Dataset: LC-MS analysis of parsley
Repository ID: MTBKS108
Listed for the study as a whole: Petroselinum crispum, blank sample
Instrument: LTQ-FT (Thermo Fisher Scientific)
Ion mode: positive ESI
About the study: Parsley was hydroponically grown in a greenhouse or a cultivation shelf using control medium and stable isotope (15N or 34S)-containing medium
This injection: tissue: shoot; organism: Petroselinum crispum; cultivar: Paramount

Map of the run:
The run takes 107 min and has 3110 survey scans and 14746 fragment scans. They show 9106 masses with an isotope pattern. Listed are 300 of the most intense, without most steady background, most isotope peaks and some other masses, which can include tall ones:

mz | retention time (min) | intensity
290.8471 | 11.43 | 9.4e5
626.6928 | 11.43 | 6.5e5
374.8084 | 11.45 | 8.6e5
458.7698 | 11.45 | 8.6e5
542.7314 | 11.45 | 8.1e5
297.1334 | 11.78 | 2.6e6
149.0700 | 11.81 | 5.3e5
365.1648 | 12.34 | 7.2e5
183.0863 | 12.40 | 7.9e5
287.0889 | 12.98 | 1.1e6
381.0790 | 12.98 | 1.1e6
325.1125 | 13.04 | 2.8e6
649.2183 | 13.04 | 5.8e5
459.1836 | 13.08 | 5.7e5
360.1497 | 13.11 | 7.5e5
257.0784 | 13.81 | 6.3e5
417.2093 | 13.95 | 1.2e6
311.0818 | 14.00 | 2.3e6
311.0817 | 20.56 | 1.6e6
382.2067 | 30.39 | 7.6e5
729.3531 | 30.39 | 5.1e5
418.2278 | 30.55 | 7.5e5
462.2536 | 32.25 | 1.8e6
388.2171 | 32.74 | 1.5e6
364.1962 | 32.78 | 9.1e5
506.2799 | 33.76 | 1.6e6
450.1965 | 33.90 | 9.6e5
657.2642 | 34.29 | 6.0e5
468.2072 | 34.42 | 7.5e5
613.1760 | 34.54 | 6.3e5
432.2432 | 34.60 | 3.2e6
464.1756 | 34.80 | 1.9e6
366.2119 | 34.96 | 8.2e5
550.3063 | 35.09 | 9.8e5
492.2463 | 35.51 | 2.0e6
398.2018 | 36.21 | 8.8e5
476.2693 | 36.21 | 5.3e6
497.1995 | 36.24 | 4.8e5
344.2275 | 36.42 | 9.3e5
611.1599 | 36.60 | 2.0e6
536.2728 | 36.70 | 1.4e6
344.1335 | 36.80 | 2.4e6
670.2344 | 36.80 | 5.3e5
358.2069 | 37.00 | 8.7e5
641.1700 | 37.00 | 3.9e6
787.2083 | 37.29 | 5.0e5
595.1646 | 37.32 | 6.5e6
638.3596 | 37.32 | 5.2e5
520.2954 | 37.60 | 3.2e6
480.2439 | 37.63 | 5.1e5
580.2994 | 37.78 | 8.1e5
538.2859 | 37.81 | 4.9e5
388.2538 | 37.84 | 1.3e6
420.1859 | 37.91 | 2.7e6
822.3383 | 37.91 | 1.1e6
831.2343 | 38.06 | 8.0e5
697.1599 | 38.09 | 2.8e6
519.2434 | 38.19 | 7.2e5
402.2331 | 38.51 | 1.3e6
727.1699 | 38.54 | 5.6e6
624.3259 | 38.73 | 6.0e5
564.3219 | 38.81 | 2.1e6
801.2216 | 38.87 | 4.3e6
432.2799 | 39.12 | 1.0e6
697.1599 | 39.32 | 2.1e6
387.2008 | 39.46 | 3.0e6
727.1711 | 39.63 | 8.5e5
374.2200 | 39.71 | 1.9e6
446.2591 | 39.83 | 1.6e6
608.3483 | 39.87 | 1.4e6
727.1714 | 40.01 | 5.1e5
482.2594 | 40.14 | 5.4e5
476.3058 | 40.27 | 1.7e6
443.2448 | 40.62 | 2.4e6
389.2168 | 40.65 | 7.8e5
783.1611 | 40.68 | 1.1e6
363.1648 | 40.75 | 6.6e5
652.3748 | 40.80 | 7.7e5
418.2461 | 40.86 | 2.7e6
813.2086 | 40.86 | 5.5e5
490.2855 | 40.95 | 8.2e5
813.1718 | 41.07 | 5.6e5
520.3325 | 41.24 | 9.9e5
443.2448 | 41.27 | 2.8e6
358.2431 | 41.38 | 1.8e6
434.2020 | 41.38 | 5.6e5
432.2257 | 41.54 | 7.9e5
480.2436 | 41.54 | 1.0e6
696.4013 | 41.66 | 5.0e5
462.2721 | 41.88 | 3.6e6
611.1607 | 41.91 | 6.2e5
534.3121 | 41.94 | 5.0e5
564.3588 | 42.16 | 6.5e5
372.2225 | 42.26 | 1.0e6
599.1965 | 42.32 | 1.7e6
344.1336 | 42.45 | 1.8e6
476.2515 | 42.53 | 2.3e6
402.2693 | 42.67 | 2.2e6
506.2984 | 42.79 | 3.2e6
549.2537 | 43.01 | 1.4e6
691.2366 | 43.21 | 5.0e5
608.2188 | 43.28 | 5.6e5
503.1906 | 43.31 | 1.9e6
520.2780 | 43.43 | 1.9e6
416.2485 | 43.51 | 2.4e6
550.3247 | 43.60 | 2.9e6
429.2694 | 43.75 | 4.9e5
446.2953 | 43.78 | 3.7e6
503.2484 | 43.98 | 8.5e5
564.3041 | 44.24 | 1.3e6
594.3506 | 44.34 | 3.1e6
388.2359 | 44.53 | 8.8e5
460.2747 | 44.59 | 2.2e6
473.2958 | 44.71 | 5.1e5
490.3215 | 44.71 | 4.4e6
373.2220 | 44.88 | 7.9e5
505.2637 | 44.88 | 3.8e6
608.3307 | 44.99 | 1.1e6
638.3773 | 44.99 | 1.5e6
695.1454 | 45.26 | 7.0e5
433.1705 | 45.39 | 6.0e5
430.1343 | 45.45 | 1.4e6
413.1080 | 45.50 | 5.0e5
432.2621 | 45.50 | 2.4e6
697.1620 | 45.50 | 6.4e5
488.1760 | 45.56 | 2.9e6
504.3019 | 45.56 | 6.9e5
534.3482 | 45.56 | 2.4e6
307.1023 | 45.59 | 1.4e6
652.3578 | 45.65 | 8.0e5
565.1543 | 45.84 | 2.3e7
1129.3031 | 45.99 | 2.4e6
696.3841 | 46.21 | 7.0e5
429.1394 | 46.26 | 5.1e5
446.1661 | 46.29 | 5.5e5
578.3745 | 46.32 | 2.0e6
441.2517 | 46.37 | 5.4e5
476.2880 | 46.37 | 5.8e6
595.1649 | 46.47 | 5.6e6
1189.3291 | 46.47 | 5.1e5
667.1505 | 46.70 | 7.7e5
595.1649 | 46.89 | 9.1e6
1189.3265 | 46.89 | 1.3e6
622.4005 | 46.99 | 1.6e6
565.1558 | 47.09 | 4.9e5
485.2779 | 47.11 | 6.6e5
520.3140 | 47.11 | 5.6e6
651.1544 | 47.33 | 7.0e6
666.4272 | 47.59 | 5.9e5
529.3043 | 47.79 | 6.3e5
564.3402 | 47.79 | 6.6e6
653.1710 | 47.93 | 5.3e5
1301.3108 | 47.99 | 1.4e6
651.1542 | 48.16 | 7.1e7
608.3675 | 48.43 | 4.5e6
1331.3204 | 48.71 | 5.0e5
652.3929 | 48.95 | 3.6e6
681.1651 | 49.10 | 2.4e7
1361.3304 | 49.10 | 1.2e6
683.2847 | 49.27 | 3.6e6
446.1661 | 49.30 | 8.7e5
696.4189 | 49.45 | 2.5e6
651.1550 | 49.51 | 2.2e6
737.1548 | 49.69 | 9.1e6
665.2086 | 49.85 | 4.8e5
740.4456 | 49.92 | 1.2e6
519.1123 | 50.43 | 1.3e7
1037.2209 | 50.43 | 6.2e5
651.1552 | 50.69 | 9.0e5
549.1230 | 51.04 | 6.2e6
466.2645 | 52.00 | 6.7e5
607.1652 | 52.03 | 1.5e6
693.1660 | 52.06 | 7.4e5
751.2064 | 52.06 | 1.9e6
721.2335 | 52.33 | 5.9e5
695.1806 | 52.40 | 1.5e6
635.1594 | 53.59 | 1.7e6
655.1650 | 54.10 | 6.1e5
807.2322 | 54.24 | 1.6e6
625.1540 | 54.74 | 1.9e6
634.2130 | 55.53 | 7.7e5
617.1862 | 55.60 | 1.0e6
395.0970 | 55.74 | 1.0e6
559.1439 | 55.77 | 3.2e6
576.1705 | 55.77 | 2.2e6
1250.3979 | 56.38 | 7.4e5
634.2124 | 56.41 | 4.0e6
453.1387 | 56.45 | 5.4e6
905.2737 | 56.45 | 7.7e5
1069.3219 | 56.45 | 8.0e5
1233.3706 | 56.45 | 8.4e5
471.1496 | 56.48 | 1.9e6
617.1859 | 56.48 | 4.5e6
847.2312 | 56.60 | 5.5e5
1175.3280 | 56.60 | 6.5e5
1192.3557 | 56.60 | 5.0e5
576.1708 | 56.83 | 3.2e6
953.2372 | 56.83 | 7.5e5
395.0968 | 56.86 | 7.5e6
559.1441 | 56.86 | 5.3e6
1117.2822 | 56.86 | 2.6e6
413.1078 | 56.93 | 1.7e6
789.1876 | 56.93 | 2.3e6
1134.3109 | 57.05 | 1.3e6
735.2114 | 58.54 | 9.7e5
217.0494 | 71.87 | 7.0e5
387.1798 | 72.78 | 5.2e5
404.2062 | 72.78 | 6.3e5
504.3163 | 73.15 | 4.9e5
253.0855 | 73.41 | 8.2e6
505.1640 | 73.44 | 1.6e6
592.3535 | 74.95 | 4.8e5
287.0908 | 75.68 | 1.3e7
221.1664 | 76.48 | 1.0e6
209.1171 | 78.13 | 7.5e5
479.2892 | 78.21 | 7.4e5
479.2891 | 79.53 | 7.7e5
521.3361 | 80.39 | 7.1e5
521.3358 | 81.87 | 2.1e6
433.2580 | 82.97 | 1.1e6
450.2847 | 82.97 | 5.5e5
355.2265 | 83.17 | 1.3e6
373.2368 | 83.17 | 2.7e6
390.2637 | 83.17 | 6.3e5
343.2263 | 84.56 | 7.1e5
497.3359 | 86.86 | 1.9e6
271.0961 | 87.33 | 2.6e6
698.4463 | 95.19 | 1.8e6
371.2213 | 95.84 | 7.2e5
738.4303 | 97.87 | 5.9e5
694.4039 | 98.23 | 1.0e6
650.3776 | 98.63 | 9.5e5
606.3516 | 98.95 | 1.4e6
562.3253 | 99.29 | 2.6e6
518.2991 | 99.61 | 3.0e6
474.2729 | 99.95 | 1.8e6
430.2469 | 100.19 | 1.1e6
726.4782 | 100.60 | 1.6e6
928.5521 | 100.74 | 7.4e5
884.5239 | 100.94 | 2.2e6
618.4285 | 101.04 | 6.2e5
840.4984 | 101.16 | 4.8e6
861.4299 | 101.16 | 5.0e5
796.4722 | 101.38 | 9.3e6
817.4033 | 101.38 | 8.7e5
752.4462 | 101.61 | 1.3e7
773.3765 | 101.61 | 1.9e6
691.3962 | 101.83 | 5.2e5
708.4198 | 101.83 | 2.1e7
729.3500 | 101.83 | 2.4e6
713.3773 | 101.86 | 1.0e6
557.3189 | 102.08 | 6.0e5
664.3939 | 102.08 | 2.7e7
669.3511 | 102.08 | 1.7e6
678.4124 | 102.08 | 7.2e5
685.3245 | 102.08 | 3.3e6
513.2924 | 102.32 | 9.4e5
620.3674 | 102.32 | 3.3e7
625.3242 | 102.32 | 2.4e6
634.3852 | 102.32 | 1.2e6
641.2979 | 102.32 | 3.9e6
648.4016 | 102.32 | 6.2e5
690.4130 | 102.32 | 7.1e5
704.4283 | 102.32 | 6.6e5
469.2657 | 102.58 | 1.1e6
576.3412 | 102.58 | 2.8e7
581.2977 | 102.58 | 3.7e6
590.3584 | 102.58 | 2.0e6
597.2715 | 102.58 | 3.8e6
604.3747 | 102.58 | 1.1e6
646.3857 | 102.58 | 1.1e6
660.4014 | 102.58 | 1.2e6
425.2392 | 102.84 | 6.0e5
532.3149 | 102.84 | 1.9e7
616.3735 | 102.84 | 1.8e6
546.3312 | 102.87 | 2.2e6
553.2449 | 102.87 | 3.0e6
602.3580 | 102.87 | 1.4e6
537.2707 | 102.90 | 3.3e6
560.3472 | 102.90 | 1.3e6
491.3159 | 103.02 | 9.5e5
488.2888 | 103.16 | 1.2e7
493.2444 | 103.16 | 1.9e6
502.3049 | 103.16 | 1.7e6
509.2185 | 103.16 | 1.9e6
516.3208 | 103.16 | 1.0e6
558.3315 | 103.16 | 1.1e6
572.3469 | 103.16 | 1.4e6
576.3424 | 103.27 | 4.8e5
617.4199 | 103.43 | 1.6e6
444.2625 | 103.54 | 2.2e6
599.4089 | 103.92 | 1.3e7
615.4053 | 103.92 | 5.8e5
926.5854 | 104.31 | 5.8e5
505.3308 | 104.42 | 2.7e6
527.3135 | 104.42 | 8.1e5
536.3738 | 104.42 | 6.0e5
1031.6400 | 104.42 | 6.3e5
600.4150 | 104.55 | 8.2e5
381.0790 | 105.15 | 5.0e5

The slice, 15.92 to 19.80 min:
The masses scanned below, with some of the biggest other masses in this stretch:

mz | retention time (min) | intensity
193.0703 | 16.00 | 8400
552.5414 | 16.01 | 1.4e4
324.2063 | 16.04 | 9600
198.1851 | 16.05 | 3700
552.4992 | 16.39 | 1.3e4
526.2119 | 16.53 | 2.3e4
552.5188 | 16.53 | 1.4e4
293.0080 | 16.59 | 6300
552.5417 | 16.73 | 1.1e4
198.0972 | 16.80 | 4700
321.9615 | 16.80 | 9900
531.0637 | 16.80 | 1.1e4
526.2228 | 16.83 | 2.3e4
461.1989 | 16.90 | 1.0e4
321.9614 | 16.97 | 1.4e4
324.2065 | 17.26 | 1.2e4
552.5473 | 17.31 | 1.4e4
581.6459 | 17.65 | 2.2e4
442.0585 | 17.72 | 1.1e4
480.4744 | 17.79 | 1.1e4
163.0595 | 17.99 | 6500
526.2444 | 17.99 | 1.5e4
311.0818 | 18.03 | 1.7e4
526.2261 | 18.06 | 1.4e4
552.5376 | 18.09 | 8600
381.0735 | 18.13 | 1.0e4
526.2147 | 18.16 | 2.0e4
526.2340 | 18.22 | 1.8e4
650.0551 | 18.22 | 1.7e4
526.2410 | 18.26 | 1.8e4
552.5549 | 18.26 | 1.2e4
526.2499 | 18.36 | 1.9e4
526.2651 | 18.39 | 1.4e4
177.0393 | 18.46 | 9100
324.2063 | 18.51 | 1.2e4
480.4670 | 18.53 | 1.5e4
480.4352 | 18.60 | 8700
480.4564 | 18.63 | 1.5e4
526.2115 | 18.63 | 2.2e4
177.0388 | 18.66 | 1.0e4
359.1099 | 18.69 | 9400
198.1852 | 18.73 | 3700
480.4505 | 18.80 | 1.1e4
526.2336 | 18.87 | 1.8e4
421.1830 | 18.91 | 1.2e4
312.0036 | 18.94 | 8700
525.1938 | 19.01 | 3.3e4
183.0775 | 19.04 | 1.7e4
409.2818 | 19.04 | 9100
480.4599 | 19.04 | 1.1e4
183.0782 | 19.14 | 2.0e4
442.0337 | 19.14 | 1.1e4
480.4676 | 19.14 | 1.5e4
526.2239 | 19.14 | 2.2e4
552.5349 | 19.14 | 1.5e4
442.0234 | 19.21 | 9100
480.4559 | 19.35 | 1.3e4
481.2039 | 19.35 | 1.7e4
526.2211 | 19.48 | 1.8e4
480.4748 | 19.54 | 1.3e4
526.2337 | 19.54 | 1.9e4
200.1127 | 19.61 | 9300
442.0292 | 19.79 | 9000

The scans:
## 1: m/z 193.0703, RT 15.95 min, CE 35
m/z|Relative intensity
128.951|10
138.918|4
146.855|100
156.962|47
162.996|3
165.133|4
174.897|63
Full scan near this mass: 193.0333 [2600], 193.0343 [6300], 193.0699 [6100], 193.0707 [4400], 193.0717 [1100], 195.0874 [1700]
Tentative composition C7H13O6+. A better scan would help confirm this. Some main peaks are unassigned, so the spectrum may be mixed. The spectrum may be mixed.

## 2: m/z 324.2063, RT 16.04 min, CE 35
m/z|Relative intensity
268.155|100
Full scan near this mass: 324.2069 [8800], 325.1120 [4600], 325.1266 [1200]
Tentative composition C20H26N3O+. A better scan would help confirm this.

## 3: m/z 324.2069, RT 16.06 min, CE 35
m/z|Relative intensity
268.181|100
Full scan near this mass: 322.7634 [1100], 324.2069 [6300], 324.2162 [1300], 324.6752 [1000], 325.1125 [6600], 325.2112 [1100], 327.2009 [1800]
Tentative composition C20H26N3O+.
Peaks: 268.181 C17H22N3+ (C3H4O lost)

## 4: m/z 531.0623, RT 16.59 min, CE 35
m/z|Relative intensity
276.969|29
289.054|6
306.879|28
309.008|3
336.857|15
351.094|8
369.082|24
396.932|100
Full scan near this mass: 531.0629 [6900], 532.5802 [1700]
Reads as inorganic or metal-containing ion. A better scan would help confirm this.

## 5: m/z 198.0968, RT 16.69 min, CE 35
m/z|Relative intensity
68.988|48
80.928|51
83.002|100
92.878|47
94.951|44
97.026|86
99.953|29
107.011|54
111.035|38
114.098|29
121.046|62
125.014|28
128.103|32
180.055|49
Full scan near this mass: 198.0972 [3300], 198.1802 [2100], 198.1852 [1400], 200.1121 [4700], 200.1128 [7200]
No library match. No confident formula. The spectrum may be mixed.

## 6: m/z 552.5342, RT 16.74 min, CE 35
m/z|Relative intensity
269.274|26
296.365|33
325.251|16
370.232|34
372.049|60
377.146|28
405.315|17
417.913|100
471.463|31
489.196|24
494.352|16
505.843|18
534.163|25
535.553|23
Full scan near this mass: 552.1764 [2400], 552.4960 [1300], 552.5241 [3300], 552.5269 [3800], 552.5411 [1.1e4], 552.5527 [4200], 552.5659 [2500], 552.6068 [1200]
Tentative composition C35H70NO3+. Some main peaks are unassigned, so the spectrum may be mixed.

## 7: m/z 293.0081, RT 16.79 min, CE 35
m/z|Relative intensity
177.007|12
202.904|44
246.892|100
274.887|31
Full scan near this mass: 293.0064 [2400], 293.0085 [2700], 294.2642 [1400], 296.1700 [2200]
Reads as inorganic or metal-containing ion.

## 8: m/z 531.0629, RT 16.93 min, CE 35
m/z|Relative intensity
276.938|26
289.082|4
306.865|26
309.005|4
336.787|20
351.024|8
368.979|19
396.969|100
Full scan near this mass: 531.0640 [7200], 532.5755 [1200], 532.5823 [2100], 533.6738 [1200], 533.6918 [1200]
Reads as inorganic or metal-containing ion.

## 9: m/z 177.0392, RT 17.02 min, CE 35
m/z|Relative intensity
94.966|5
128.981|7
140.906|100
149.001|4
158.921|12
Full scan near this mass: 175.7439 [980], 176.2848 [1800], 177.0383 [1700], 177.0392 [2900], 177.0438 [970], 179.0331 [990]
Tentative composition C6H9O6+. Some main peaks are unassigned, so the spectrum may be mixed. The spectrum may be mixed.

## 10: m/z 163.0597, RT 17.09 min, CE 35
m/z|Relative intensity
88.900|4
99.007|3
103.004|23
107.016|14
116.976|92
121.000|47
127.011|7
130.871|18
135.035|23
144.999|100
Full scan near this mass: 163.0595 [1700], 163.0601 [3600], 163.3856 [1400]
Tentative composition C6H11O5+. Another ion of the same compound would help confirm this. Some main peaks are unassigned, so the spectrum may be mixed.

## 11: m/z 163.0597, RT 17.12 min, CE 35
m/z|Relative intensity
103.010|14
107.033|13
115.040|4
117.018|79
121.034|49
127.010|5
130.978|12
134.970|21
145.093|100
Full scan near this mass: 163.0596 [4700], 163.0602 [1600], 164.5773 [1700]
Tentative composition C6H11O5+. Another ion of the same compound would help confirm this. Some main peaks are unassigned, so the spectrum may be mixed.

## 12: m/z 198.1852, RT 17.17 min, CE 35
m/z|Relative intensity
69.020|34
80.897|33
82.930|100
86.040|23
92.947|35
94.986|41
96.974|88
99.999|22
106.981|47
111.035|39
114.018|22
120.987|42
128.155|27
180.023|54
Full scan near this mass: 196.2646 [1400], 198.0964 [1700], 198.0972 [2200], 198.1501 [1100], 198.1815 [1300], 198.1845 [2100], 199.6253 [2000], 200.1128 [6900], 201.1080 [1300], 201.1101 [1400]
Tentative composition C12H24NO+. Some main peaks are unassigned, so the spectrum may be mixed. The spectrum may be mixed.

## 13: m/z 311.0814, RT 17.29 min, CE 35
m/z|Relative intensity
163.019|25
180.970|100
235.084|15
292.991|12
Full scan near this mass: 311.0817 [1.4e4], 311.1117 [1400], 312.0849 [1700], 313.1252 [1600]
Tentative composition C12H15N4O4S+. A better scan would help confirm this.

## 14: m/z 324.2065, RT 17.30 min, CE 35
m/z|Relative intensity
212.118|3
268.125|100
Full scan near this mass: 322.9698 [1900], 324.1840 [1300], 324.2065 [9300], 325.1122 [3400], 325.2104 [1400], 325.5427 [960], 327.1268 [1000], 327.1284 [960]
The ion is C20H26N3O+. A better scan would help confirm this. Some main peaks are unassigned, so the spectrum may be mixed.

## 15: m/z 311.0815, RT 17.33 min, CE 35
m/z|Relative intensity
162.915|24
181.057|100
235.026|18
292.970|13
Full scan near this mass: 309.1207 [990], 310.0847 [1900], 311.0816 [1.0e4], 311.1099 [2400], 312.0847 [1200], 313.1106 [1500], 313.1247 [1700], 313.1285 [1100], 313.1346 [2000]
Tentative composition C12H15N4O4S+. A better scan would help confirm this.

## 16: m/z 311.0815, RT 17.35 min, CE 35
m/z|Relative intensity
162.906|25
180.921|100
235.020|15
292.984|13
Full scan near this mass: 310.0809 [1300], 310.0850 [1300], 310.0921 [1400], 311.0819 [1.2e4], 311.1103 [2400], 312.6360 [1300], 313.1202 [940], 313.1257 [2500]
Tentative composition C12H15N4O4S+. A better scan would help confirm this. Some main peaks are unassigned, so the spectrum may be mixed.

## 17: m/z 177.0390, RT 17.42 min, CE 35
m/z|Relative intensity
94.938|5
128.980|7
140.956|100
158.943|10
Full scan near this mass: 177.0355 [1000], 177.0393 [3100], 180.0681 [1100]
Tentative composition C6H9O6+. Some main peaks are unassigned, so the spectrum may be mixed.

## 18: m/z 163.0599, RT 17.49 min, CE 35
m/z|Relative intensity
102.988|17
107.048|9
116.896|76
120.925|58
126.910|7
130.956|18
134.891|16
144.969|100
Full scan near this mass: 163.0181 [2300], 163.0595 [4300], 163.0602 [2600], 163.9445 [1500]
Tentative composition C6H11O5+. Some main peaks are unassigned, so the spectrum may be mixed. The spectrum may be mixed.

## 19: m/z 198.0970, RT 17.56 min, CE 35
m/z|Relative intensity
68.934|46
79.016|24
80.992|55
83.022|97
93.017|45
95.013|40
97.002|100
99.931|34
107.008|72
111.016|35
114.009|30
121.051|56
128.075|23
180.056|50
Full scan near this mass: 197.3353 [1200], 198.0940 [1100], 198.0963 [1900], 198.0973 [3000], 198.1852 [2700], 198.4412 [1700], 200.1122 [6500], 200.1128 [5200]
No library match. No confident formula. The spectrum may be mixed.

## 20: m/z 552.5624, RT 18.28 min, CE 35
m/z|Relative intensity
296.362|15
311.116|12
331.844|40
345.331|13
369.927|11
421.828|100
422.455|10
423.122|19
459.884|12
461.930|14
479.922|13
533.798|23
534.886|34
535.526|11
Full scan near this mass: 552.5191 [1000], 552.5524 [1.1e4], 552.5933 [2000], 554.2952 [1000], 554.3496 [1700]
Reads as inorganic or metal-containing ion.

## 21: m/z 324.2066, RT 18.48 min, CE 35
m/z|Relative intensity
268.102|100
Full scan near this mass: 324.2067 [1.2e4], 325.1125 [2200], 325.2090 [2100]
Tentative composition C20H26N3O+. A better scan would help confirm this. Some main peaks are unassigned, so the spectrum may be mixed.

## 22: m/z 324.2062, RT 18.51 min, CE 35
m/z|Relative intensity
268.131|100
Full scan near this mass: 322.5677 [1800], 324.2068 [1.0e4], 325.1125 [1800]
Tentative composition C20H26N3O+. A better scan would help confirm this. Some main peaks are unassigned, so the spectrum may be mixed.

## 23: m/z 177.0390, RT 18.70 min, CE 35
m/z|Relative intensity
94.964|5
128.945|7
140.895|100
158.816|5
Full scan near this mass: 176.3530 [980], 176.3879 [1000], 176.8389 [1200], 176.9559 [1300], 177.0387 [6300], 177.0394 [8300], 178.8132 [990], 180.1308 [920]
Tentative composition C6H9O6+. Another ion of the same compound would help confirm this. Some main peaks are unassigned, so the spectrum may be mixed. The spectrum may be mixed.

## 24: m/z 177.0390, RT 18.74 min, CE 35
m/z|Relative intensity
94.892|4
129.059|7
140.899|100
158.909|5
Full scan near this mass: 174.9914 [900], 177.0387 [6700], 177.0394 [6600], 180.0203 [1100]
Tentative composition C6H9O6+. Another ion of the same compound would help confirm this. Some main peaks are unassigned, so the spectrum may be mixed.

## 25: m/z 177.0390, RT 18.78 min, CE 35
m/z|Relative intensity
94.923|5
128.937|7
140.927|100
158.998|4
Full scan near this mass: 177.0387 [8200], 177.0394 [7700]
Tentative composition C6H9O6+. Another ion of the same compound would help confirm this. Some main peaks are unassigned, so the spectrum may be mixed.

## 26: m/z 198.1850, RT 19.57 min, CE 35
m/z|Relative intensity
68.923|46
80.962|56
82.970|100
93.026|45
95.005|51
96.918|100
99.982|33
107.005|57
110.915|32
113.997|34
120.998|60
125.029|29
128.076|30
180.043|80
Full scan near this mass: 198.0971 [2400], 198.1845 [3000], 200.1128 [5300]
Tentative composition C12H24NO+. Some main peaks are unassigned, so the spectrum may be mixed.

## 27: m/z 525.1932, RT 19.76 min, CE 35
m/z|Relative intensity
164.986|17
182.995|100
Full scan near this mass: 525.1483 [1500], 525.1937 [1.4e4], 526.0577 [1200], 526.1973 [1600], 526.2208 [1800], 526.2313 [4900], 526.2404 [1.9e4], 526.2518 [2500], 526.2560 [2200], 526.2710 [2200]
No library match. Tentative formulas, best first: C28H28F3N4OS+, score 0.18.

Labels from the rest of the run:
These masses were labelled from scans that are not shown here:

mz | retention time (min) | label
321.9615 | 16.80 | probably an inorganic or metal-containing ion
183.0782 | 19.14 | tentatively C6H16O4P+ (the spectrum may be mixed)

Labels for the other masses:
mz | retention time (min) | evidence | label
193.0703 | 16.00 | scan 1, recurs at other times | tentatively C7H13O6+ (the spectrum may be mixed) (perhaps background, or a peak's tail)
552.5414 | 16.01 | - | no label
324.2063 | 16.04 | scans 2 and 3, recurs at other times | tentatively C20H26N3O+ (perhaps background, or a peak's tail)
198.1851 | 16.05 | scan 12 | tentatively C12H24NO+ (the spectrum may be mixed)
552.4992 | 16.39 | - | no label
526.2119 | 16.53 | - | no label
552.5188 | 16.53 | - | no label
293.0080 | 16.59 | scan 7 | probably an inorganic or metal-containing ion
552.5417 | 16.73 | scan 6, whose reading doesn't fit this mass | no label
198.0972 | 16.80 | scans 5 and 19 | no label
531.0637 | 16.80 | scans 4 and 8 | probably an inorganic or metal-containing ion
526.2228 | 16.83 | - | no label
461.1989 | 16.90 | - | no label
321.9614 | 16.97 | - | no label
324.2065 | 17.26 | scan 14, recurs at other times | probably C20H26N3O+ (the spectrum may be mixed) (perhaps background, or a peak's tail)
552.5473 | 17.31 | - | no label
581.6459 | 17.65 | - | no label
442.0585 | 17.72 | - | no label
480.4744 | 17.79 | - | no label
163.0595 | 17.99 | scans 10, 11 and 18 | tentatively C6H11O5+ (the spectrum may be mixed)
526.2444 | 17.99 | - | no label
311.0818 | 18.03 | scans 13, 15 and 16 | tentatively C12H15N4O4S+
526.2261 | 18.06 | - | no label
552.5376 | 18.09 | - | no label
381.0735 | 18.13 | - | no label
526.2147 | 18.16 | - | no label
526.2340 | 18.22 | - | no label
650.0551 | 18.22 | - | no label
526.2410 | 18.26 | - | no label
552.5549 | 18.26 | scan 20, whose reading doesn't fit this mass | no label
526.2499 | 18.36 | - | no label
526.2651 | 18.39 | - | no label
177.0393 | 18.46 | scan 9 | tentatively C6H9O6+ (the spectrum may be mixed)
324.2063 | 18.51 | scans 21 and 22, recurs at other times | tentatively C20H26N3O+ (the spectrum may be mixed) (perhaps background, or a peak's tail)
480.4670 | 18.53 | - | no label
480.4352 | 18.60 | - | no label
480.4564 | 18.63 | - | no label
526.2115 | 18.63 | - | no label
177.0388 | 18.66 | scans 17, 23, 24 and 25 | tentatively C6H9O6+ (the spectrum may be mixed)
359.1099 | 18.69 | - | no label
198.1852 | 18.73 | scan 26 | tentatively C12H24NO+ (the spectrum may be mixed)
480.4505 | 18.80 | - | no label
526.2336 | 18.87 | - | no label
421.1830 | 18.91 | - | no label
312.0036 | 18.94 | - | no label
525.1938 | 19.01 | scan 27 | no label
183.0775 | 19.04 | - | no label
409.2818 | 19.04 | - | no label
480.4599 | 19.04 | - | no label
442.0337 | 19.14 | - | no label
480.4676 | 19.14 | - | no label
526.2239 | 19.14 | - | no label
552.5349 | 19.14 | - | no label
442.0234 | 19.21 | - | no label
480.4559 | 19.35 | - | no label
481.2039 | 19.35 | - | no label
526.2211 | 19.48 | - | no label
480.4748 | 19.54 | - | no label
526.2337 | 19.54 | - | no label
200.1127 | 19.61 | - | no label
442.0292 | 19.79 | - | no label